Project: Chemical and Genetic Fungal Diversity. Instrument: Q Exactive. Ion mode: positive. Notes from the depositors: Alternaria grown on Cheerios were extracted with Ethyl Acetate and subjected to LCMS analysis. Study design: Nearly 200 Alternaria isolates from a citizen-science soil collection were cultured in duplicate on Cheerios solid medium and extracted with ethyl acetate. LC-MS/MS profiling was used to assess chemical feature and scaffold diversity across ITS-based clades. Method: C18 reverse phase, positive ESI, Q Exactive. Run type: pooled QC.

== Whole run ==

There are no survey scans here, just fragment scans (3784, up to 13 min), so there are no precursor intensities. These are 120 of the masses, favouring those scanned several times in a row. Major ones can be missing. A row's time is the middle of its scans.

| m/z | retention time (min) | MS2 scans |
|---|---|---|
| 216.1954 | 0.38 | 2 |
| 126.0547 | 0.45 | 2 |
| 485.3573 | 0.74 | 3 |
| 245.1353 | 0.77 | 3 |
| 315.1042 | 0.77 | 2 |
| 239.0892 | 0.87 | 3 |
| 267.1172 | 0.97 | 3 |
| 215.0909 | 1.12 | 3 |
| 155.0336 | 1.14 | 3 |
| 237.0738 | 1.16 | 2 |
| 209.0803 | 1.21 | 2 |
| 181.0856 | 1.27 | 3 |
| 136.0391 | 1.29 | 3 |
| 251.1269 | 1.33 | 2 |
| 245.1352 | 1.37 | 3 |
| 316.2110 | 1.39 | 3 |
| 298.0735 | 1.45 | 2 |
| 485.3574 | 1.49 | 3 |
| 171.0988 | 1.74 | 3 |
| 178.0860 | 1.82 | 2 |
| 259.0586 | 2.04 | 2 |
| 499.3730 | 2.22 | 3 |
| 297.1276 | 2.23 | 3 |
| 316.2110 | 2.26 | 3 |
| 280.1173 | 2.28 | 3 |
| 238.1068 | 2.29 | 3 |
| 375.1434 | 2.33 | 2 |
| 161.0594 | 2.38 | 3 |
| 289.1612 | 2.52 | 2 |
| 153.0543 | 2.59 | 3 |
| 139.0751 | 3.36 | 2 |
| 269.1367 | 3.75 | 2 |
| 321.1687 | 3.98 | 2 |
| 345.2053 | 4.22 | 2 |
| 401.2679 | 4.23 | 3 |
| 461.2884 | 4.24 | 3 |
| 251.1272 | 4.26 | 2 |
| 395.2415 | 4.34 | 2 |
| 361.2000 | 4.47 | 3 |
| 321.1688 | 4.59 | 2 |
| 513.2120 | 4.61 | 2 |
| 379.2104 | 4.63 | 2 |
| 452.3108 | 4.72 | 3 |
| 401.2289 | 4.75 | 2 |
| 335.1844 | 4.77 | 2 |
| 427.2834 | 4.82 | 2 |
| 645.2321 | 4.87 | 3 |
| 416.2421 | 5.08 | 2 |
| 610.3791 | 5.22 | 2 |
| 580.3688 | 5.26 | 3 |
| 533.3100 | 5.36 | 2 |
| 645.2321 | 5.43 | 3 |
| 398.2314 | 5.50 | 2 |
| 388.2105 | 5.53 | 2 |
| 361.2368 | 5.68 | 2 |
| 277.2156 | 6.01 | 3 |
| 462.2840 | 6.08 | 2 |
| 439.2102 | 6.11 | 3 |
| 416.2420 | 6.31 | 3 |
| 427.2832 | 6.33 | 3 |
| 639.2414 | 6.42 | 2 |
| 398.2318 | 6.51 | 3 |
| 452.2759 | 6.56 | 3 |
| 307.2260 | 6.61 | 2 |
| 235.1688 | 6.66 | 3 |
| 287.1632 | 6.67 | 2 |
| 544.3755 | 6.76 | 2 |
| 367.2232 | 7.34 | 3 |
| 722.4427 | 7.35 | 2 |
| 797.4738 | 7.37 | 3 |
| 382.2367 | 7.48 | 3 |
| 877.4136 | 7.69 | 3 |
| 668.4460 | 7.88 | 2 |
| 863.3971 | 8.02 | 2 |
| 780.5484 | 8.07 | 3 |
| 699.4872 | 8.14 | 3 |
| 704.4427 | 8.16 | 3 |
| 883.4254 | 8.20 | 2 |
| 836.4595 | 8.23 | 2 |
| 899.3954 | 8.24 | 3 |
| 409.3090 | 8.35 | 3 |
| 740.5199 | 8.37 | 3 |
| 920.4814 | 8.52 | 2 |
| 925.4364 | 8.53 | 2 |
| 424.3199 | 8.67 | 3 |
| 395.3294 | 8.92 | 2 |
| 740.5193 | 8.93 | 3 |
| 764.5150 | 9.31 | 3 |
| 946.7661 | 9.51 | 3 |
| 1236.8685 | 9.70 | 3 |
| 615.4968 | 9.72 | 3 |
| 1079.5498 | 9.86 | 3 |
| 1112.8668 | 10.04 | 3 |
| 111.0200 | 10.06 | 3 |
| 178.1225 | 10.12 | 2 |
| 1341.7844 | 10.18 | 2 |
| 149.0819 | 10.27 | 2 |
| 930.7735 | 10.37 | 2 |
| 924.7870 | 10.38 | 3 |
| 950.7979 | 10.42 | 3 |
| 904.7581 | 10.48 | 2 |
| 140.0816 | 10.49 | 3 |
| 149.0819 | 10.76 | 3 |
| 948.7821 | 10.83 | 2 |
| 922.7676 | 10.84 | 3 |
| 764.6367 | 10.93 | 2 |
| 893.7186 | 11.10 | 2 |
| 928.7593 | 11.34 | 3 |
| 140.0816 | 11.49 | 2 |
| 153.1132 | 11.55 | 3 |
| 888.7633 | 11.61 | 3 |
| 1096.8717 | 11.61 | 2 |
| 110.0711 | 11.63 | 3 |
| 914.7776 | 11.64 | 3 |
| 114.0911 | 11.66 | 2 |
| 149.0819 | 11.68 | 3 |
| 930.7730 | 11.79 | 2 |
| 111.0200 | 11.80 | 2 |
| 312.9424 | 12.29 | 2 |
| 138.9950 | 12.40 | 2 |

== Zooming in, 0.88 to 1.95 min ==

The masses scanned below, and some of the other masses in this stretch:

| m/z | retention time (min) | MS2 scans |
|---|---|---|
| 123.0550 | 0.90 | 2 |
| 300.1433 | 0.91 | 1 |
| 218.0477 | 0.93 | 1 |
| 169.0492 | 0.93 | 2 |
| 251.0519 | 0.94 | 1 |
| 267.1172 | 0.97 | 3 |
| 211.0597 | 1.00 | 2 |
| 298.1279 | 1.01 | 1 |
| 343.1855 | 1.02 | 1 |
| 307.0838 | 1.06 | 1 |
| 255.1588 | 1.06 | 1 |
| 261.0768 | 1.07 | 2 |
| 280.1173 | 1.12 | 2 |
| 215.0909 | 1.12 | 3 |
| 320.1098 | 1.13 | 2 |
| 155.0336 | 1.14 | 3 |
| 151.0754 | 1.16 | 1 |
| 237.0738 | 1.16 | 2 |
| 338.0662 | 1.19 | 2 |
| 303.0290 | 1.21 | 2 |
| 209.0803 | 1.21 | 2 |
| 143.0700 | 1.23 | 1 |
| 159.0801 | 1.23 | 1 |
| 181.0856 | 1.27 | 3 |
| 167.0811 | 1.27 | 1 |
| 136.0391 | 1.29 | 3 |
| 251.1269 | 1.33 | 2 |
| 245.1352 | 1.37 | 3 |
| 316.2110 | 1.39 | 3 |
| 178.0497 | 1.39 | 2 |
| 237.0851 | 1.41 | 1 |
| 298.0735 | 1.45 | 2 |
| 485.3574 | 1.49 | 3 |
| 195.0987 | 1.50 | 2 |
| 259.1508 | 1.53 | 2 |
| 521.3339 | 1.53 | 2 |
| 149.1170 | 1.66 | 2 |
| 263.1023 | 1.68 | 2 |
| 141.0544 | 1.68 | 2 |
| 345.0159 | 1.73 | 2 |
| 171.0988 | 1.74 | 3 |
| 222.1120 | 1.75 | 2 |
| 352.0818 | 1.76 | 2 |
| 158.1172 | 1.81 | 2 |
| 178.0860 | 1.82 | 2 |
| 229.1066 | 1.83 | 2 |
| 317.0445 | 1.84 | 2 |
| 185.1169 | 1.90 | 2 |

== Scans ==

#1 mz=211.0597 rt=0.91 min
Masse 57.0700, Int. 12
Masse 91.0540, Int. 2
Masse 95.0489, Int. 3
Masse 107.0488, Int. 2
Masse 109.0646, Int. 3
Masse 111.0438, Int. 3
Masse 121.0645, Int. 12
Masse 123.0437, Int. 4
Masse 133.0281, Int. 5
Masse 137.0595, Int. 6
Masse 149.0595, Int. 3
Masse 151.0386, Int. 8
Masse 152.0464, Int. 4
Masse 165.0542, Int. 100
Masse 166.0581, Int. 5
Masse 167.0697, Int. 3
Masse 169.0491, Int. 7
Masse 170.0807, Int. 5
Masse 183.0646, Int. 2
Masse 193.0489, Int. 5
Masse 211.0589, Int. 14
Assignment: C10H11O5+; most likely C10H10O5 as [M+H]+. No structure assigned.
Peak formulas, by exact mass: 211.0589 = C10H11O5+ precursor; 193.0489 = C10H9O4+ (H2O lost); 169.0491 = C8H9O4+ (C2H2O lost); 165.0542 = C9H9O3+ (CH2O2 lost); 151.0386 = C8H7O3+ (C2H4O2 lost); 137.0595 = C8H9O2+ (C2H2O3 lost); 133.0281 = C8H5O2+ (C2H6O3 lost); 121.0645 = C8H9O+ (C2H2O4 lost)

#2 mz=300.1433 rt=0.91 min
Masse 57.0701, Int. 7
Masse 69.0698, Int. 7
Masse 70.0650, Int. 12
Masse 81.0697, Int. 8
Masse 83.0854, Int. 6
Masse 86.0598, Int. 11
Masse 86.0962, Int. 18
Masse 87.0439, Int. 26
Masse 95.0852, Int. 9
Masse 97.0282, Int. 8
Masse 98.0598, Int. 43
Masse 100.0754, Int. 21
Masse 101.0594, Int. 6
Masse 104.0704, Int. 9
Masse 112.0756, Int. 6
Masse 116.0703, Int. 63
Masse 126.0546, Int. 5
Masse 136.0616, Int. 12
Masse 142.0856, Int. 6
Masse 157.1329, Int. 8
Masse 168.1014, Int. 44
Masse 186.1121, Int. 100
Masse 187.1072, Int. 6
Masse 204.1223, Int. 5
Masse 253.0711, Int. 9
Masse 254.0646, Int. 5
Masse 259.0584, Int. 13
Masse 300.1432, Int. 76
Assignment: The ion is C14H22NO6+.
Peak formulas, by exact mass: 300.1432 = C14H22NO6+ precursor; 204.1223 = C9H18NO4+ (C5H4O2 lost); 186.1121 = C9H16NO3+; 168.1014 = C9H14NO2+; 142.0856 = C7H12NO2+; 126.0546 = C6H8NO2+; 116.0703 = C5H10NO2+; 112.0756 = C6H10NO+; 104.0704 = C4H10NO2+; 101.0594 = C5H9O2+; 100.0754 = C5H10NO+; 98.0598 = C5H8NO+; 97.0282 = C5H5O2+; 95.0852 = C7H11+; 87.0439 = C4H7O2+; 86.0962 = C5H12N+; 86.0598 = C4H8NO+; 83.0854 = C6H11+; 81.0697 = C6H9+; 70.0650 = C4H8N+; 69.0698 = C5H9+; 57.0701 = C4H9+

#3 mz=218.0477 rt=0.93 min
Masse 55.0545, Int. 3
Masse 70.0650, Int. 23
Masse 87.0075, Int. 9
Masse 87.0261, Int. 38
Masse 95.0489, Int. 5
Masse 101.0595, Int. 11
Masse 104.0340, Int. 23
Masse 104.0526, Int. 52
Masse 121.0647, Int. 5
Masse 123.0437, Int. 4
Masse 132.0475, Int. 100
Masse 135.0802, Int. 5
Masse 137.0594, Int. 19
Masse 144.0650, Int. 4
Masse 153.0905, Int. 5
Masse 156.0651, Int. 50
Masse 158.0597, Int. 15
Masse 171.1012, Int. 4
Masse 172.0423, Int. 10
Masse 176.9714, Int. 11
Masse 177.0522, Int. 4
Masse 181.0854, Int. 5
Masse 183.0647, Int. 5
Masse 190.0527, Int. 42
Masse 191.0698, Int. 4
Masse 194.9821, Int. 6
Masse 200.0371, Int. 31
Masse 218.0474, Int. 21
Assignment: Best ion formula, uncertain: C8H12NO4S+.
Peak formulas, by exact mass: 218.0474 = C8H12NO4S+ precursor; 200.0371 = C8H10NO3S+ (H2O lost); 190.0527 = C7H12NO3S+ (CO lost); 172.0423 = C7H10NO2S+ (CH2O2 lost); 156.0651 = C7H10NO3+ (CH2OS lost); 137.0594 = C8H9O2+ (H3NO2S lost); 132.0475 = C5H10NOS+ (C3H2O3 lost); 123.0437 = C7H7O2+ (CH5NO2S lost); 121.0647 = C8H9O+ (H3NO3S lost); 104.0526 = C4H10NS+; 104.0340 = C3H6NO3+; 101.0595 = C5H9O2+; 95.0489 = C6H7O+; 87.0261 = C4H7S+; 87.0075 = C3H3O3+; 70.0650 = C4H8N+

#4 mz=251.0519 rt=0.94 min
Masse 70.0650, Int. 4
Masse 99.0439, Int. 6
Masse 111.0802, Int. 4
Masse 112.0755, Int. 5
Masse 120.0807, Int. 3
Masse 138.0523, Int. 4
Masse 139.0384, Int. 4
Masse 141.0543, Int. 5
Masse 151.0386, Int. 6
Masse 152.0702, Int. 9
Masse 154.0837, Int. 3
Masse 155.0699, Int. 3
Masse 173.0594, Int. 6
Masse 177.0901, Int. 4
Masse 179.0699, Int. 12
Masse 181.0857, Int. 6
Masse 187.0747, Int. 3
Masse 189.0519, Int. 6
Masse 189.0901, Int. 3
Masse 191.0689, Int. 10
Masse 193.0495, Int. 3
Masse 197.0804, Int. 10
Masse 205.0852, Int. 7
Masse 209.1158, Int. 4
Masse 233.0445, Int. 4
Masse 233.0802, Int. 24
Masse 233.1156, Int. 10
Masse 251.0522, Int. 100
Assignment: By mass alone: 155.0699 C8H11O3+, 141.0543 C7H9O3+, 139.0384 C7H7O3+, 111.0802 C7H11O+, 99.0439 C5H7O2+. No confident formula. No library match.

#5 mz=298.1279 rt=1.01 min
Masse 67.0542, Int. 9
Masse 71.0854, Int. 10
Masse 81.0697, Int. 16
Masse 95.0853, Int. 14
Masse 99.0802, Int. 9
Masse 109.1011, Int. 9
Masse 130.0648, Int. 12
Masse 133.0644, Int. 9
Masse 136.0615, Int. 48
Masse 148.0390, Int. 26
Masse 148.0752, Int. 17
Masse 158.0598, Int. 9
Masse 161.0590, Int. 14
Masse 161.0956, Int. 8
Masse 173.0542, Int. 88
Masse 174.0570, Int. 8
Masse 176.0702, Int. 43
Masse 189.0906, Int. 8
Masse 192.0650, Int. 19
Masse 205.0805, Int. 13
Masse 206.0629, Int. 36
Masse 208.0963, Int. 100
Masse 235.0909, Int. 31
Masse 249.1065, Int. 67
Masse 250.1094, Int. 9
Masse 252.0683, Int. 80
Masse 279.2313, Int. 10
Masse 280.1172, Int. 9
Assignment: Best ion formula, uncertain: C14H20NO6+.

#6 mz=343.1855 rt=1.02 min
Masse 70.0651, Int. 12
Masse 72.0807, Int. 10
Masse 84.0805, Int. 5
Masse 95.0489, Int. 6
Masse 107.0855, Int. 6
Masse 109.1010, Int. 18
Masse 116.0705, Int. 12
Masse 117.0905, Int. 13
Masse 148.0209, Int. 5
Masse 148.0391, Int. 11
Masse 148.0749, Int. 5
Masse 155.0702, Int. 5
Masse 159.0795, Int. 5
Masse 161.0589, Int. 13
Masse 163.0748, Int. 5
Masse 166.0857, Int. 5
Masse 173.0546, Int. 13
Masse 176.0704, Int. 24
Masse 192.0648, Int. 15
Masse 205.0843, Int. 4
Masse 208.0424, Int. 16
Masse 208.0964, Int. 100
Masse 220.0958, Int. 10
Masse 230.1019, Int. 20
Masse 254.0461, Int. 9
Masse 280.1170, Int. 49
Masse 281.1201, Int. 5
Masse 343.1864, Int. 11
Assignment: C16H27N2O6+; most likely C16H23NO6 as [M+NH4]+. No structure assigned. A better scan would help confirm this.
Peak formulas, by exact mass: 343.1864 = C16H27N2O6+ precursor; 280.1170 = C14H18NO5+; 230.1019 = C10H16NO5+; 208.0964 = C11H14NO3+; 176.0704 = C10H10NO2+; 173.0546 = C6H9N2O4+; 166.0857 = C9H12NO2+; 163.0748 = C10H11O2+; 161.0589 = C10H9O2+; 159.0795 = C11H11O+; 155.0702 = C8H11O3+; 148.0749 = C9H10NO+; 148.0391 = C8H6NO2+; 117.0905 = C6H13O2+; 116.0705 = C5H10NO2+; 109.1010 = C8H13+; 107.0855 = C8H11+; 95.0489 = C6H7O+; 84.0805 = C5H10N+; 72.0807 = C4H10N+; 70.0651 = C4H8N+

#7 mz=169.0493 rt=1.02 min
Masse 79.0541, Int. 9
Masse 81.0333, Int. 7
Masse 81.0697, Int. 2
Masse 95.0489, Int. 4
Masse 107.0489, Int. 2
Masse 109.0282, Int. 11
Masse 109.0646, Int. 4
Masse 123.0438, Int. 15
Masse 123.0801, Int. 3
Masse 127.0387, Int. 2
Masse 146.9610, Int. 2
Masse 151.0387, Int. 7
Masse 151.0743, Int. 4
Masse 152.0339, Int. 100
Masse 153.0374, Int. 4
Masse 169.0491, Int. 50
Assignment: C8H9O4+; most likely C8H8O4 as [M+H]+. No structure assigned. Some main peaks are unassigned, so the spectrum may be mixed.

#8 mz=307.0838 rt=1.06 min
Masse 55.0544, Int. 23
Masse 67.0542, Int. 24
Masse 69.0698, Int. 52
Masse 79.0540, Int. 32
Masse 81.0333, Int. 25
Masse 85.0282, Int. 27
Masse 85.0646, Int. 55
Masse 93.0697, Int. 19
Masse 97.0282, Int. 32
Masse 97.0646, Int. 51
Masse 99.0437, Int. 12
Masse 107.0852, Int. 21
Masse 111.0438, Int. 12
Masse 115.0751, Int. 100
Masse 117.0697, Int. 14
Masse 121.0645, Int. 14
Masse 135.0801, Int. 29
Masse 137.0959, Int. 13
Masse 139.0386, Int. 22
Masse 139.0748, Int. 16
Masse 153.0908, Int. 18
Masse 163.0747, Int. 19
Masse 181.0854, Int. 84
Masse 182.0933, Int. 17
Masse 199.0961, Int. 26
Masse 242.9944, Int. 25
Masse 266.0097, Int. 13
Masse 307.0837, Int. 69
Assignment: Best ion formula, uncertain: C12H19O7S+. This ion alone may not settle the call.
Peak formulas, by exact mass: 307.0837 = C12H19O7S+ precursor; 199.0961 = C10H15O4+; 182.0933 = C10H14O3+•; 181.0854 = C10H13O3+; 163.0747 = C10H11O2+; 153.0908 = C9H13O2+; 139.0748 = C8H11O2+; 139.0386 = C7H7O3+; 137.0959 = C9H13O+; 135.0801 = C9H11O+; 121.0645 = C8H9O+; 117.0697 = C9H9+; 115.0751 = C6H11O2+; 111.0438 = C6H7O2+; 107.0852 = C8H11+; 99.0437 = C5H7O2+; 97.0646 = C6H9O+; 97.0282 = C5H5O2+; 93.0697 = C7H9+; 85.0646 = C5H9O+; 85.0282 = C4H5O2+; 81.0333 = C5H5O+; 79.0540 = C6H7+; 69.0698 = C5H9+; 67.0542 = C5H7+; 55.0544 = C4H7+

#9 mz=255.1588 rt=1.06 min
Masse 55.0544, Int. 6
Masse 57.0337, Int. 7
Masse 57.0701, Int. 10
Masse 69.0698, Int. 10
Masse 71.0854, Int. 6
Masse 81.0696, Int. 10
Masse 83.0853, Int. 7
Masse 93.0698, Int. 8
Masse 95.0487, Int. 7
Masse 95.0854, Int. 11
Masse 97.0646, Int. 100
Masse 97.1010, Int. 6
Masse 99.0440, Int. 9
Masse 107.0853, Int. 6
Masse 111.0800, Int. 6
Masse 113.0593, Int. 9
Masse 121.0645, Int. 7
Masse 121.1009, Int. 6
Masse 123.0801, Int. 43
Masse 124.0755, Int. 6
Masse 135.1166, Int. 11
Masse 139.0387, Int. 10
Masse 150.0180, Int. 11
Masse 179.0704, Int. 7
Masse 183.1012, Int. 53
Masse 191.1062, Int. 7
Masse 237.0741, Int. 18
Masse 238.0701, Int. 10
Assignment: C14H23O4+; most likely C14H22O4 as [M+H]+. No structure assigned.
Peak formulas, by exact mass: 191.1062 = C12H15O2+; 183.1012 = C10H15O3+ (C4H8O lost); 139.0387 = C7H7O3+; 135.1166 = C10H15+; 123.0801 = C8H11O+; 121.1009 = C9H13+; 121.0645 = C8H9O+; 113.0593 = C6H9O2+; 111.0800 = C7H11O+; 107.0853 = C8H11+; 99.0440 = C5H7O2+; 97.1010 = C7H13+; 97.0646 = C6H9O+; 95.0854 = C7H11+; 95.0487 = C6H7O+; 93.0698 = C7H9+; 83.0853 = C6H11+; 81.0696 = C6H9+; 71.0854 = C5H11+; 69.0698 = C5H9+; 57.0701 = C4H9+; 57.0337 = C3H5O+; 55.0544 = C4H7+

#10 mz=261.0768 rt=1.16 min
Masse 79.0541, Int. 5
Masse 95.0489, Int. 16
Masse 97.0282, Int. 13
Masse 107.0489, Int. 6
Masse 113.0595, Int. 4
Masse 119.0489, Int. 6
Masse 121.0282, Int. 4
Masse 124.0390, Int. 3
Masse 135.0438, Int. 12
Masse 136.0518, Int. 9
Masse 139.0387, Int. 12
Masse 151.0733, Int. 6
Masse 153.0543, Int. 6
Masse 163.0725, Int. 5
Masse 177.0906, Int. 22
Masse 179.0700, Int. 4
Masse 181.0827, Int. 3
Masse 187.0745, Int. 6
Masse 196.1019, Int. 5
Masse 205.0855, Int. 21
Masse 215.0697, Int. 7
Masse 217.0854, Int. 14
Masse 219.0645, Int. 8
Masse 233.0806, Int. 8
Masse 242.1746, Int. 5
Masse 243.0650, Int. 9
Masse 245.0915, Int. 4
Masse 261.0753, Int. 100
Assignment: By mass alone: 153.0543 C8H9O3+, 139.0387 C7H7O3+, 113.0595 C6H9O2+, 107.0489 C7H7O+, 97.0282 C5H5O2+, 95.0489 C6H7O+, 79.0541 C6H7+. No confident formula. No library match.

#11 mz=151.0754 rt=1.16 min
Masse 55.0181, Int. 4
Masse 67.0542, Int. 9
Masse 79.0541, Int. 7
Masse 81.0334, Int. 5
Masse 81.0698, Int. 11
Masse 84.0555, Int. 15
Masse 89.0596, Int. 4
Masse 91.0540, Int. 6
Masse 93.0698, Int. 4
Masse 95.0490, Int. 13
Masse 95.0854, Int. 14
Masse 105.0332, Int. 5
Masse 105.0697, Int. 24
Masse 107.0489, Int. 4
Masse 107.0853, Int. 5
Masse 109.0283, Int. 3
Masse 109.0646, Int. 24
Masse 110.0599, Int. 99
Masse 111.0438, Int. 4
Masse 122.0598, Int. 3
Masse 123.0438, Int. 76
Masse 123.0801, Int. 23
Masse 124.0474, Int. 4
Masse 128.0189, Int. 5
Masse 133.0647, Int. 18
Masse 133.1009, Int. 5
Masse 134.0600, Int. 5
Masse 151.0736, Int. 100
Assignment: The ion is C9H11O2+.
Peak formulas, by exact mass: 151.0736 = C9H11O2+ precursor; 133.0647 = C9H9O+ (H2O lost); 123.0801 = C8H11O+ (CO lost); 123.0438 = C7H7O2+ (C2H4 lost); 111.0438 = C6H7O2+ (C3H4 lost); 109.0646 = C7H9O+ (C2H2O lost); 107.0853 = C8H11+ (CO2 lost); 105.0697 = C8H9+ (CH2O2 lost); 105.0332 = C7H5O+ (C2H6O lost); 95.0854 = C7H11+ (C2O2 lost); 95.0490 = C6H7O+ (C3H4O lost); 93.0698 = C7H9+ (C2H2O2 lost); 91.0540 = C7H7+ (C2H4O2 lost); 81.0698 = C6H9+ (C3H2O2 lost); 81.0334 = C5H5O+ (C4H6O lost); 79.0541 = C6H7+ (C3H4O2 lost); 67.0542 = C5H7+ (C4H4O2 lost); 55.0181 = C3H3O+ (C6H8O lost)

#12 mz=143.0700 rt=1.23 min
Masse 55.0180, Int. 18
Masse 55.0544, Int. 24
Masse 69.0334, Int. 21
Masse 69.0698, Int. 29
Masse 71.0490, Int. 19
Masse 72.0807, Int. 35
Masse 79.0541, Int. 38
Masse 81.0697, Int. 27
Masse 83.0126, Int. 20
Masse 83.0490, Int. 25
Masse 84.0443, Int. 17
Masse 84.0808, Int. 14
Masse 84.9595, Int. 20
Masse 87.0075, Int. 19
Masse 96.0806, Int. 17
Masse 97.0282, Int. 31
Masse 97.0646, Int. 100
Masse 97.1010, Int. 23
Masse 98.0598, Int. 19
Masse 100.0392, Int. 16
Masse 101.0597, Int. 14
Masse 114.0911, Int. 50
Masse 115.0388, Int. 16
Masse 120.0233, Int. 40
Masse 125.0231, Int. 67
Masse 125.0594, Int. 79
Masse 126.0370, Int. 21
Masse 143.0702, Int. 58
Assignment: Neutral losses: H2O to 125.0594, CH2O2 to 97.0646, C2H6O to 97.0282, CH2O2 + H2O to 79.0541. By mass alone: 125.0594 C7H9O2+, 115.0388 C5H7O3+, 101.0597 C5H9O2+, 100.0392 C4H6NO2+, 98.0598 C5H8NO+, 97.0646 C6H9O+, 97.0282 C5H5O2+, 87.0075 C3H3O3+, 84.0443 C4H6NO+, 83.0490 C5H7O+, 83.0126 C4H3O2+, 81.0697 C6H9+, 79.0541 C6H7+, 71.0490 C4H7O+, 69.0698 C5H9+, 69.0334 C4H5O+, 55.0544 C4H7+, 55.0180 C3H3O+. Often a marker: 84.0443 (glutamate or glutamine fragment); isomers are possible. No confident formula. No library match.

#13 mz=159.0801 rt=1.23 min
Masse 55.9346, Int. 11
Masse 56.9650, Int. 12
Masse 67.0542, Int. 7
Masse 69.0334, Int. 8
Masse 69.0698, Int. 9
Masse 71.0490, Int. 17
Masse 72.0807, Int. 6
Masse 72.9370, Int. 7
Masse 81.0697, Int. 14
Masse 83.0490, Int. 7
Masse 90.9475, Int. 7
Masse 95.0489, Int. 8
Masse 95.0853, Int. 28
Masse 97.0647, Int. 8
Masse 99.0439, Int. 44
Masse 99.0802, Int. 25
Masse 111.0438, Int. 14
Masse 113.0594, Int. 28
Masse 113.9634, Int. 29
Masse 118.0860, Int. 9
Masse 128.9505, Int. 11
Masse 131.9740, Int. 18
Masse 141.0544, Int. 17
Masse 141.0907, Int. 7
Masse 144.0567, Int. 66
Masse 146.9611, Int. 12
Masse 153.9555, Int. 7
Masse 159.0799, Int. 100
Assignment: C11H11O+; most likely C11H10O as [M+H]+. No structure assigned.

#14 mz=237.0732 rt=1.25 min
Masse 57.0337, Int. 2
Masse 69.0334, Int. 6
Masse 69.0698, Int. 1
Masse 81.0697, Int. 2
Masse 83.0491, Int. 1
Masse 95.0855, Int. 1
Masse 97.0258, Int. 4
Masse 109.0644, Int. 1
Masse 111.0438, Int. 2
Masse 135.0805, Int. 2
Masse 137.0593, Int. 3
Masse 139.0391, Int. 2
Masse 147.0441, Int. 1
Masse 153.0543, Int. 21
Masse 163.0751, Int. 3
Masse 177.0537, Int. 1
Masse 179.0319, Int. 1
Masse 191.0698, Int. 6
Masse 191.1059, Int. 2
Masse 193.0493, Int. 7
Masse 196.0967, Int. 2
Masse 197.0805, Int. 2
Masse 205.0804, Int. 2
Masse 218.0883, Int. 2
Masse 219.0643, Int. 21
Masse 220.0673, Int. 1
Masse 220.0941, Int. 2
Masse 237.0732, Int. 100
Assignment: Best ion formula, uncertain: C10H14NaO5+.

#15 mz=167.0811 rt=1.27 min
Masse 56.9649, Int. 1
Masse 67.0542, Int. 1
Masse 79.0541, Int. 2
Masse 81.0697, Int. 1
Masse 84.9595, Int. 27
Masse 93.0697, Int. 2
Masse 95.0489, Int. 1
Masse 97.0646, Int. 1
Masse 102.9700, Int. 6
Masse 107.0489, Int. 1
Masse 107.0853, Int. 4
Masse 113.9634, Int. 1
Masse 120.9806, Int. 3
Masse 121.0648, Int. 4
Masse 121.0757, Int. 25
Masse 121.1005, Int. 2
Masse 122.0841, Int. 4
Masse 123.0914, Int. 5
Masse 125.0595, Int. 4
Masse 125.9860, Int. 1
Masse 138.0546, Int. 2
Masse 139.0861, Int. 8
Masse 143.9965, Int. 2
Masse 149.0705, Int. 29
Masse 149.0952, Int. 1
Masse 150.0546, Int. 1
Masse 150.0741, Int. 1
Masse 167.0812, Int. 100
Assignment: C8H11N2O2+; most likely C8H10N2O2 as [M+H]+. No structure assigned.
Candidates for C8H10N2O2 [M+H]+, with the chance of each: 2-(3,6-dimethylpyrazin-2-yl)acetic acid, Cc1cnc(C)c(CC(=O)O)n1 (0.10); other (0.90)
Peak formulas, by exact mass: 167.0812 = C8H11N2O2+ precursor; 149.0705 = C8H9N2O+ (H2O lost); 139.0861 = C7H11N2O+ (CO lost); 138.0546 = C7H8NO2+ (CH3N lost); 125.0595 = C7H9O2+ (CH2N2 lost); 123.0914 = C7H11N2+ (CO2 lost); 122.0841 = C7H10N2+•; 121.0757 = C7H9N2+ (CH2O2 lost); 93.0697 = C7H9+ (CH2N2O2 lost); 81.0697 = C6H9+ (C2H2N2O2 lost); 79.0541 = C6H7+ (C2H4N2O2 lost); 67.0542 = C5H7+

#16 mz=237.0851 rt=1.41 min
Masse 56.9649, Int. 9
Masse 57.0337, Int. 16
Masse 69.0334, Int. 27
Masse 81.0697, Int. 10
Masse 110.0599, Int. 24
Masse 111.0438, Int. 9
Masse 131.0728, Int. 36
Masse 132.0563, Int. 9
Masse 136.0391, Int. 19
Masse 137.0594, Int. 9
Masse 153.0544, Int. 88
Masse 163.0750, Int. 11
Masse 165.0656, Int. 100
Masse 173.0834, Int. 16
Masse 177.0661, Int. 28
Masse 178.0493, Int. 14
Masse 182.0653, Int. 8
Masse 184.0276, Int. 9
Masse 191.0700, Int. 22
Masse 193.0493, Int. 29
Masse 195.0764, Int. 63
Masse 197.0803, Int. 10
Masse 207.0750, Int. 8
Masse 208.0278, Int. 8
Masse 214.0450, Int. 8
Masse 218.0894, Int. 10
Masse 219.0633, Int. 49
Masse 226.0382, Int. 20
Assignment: By mass alone: 153.0544 C8H9O3+, 111.0438 C6H7O2+, 110.0599 C6H8NO+, 81.0697 C6H9+, 69.0334 C4H5O+, 57.0337 C3H5O+. No confident formula. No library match.

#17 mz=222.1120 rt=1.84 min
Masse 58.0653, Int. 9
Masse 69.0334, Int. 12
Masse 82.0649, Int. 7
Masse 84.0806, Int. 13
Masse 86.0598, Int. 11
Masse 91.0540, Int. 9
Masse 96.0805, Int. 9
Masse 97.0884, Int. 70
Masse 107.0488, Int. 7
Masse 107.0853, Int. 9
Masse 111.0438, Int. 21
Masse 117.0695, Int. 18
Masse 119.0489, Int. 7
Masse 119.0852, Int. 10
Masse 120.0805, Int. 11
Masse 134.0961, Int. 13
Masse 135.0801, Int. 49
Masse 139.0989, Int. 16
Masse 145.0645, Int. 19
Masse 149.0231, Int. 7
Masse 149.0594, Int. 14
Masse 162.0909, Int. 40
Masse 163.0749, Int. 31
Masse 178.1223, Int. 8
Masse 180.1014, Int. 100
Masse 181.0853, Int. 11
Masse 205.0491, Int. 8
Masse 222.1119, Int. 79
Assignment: The ion is C12H16NO3+.
Peak formulas, by exact mass: 222.1119 = C12H16NO3+ precursor; 181.0853 = C10H13O3+ (C2H3N lost); 180.1014 = C10H14NO2+ (C2H2O lost); 178.1223 = C11H16NO+ (CO2 lost); 163.0749 = C10H11O2+ (C2H5NO lost); 162.0909 = C10H12NO+ (C2H4O2 lost); 149.0594 = C9H9O2+ (C3H7NO lost); 149.0231 = C8H5O3+ (C4H11N lost); 145.0645 = C10H9O+ (C2H7NO2 lost); 135.0801 = C9H11O+ (C3H5NO2 lost); 134.0961 = C9H12N+ (C3H4O3 lost); 120.0805 = C8H10N+; 119.0852 = C9H11+; 119.0489 = C8H7O+; 117.0695 = C9H9+; 111.0438 = C6H7O2+; 107.0853 = C8H11+; 107.0488 = C7H7O+; 96.0805 = C6H10N+; 91.0540 = C7H7+; 86.0598 = C4H8NO+; 84.0806 = C5H10N+; 82.0649 = C5H8N+; 69.0334 = C4H5O+; 58.0653 = C3H8N+

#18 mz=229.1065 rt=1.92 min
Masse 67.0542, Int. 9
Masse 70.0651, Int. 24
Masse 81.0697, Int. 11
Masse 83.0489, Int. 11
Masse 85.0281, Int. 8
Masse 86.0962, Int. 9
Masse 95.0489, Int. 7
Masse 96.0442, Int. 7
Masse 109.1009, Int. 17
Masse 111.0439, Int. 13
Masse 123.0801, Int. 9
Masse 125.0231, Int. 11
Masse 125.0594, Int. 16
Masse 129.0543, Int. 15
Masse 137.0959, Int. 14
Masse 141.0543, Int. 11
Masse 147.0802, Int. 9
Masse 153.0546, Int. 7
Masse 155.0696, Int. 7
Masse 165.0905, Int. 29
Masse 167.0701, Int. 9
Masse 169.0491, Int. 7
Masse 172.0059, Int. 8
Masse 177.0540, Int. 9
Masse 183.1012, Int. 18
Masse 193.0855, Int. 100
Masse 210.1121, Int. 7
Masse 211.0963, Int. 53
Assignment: Formula C11H16O5 ([M+H]+), rings plus double bonds: 4. No structure assigned.
Peak formulas, by exact mass: 211.0963 = C11H15O4+ (H2O lost); 193.0855 = C11H13O3+ (2 H2O lost); 183.1012 = C10H15O3+ (CH2O2 lost); 177.0540 = C10H9O3+; 169.0491 = C8H9O4+ (C3H8O lost); 167.0701 = C9H11O3+ (C2H6O2 lost); 165.0905 = C10H13O2+ (CH2O2 + H2O lost); 155.0696 = C8H11O3+ (C3H6O2 lost); 153.0546 = C8H9O3+ (C3H8O2 lost); 147.0802 = C10H11O+; 141.0543 = C7H9O3+ (C4H8O2 lost); 137.0959 = C9H13O+ (C2H4O4 lost); 129.0543 = C6H9O3+; 125.0594 = C7H9O2+; 125.0231 = C6H5O3+; 123.0801 = C8H11O+; 111.0439 = C6H7O2+; 109.1009 = C8H13+; 95.0489 = C6H7O+; 85.0281 = C4H5O2+; 83.0489 = C5H7O+; 81.0697 = C6H9+; 67.0542 = C5H7+

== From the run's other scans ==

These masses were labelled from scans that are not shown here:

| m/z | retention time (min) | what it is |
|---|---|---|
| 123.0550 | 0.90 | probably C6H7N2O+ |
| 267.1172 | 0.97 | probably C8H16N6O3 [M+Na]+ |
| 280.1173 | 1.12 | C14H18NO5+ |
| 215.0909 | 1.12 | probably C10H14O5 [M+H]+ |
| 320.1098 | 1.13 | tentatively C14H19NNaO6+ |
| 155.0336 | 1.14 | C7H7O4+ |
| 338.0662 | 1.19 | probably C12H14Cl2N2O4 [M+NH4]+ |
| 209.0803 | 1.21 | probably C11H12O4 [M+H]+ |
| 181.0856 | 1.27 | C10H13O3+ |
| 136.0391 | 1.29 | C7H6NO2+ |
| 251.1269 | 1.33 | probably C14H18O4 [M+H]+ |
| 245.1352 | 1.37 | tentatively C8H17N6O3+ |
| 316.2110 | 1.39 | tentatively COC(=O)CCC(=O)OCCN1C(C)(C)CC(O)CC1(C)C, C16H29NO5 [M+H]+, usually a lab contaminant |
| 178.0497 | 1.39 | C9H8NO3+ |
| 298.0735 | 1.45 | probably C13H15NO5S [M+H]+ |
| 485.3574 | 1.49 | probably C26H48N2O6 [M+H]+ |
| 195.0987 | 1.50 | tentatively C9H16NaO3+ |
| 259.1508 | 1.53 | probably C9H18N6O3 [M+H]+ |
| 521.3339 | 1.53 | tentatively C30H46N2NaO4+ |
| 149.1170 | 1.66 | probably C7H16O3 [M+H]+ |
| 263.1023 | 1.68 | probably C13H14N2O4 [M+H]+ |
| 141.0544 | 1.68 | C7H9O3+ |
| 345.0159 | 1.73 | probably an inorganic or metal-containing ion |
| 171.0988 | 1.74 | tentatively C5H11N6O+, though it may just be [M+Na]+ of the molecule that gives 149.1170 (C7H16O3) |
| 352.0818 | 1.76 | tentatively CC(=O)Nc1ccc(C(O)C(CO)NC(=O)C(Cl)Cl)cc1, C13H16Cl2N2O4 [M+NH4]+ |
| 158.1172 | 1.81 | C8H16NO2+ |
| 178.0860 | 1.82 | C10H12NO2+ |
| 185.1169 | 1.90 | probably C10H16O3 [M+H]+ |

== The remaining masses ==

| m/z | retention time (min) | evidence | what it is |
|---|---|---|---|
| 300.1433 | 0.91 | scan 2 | C14H22NO6+ |
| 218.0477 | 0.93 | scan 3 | tentatively C8H12NO4S+ |
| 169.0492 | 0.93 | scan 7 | probably C8H8O4 [M+H]+ (the spectrum may be mixed) |
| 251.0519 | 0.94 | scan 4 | unknown |
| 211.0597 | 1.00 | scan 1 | probably C10H10O5 [M+H]+ |
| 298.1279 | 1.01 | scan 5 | tentatively C14H20NO6+ |
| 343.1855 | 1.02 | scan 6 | probably C16H23NO6 [M+NH4]+ |
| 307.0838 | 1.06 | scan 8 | tentatively C12H19O7S+ |
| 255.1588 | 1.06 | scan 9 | probably C14H22O4 [M+H]+ |
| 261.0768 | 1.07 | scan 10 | unknown |
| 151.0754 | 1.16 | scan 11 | C9H11O2+ |
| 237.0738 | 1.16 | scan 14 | tentatively C10H14NaO5+ |
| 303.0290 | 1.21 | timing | probably [M+H-H2O]+ of the molecule that gives 338.0662 (C12H14Cl2N2O4) |
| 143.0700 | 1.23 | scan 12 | unknown |
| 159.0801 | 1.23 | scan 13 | probably C11H10O [M+H]+ |
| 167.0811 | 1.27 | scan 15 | probably C8H10N2O2 [M+H]+ |
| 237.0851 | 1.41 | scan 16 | unknown |
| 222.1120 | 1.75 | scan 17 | C12H16NO3+ |
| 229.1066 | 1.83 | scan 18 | probably C11H16O5 [M+H]+ |
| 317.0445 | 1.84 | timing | probably [M+H-H2O]+ of the molecule that gives 352.0818 (tentatively CC(=O)Nc1ccc(C(O)C(CO)NC(=O)C(Cl)Cl)cc1) |

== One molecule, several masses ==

- At 1.19 min, 2 masses probably come from one molecule, C12H14Cl2N2O4: 338.0662 [M+NH4]+ and 303.0290 [M+H-H2O]+.
- At 1.76 min, 2 masses probably come from one molecule, tentatively CC(=O)Nc1ccc(C(O)C(CO)NC(=O)C(Cl)Cl)cc1 (C13H16Cl2N2O4): 352.0818 [M+NH4]+ and 317.0445 [M+H-H2O]+.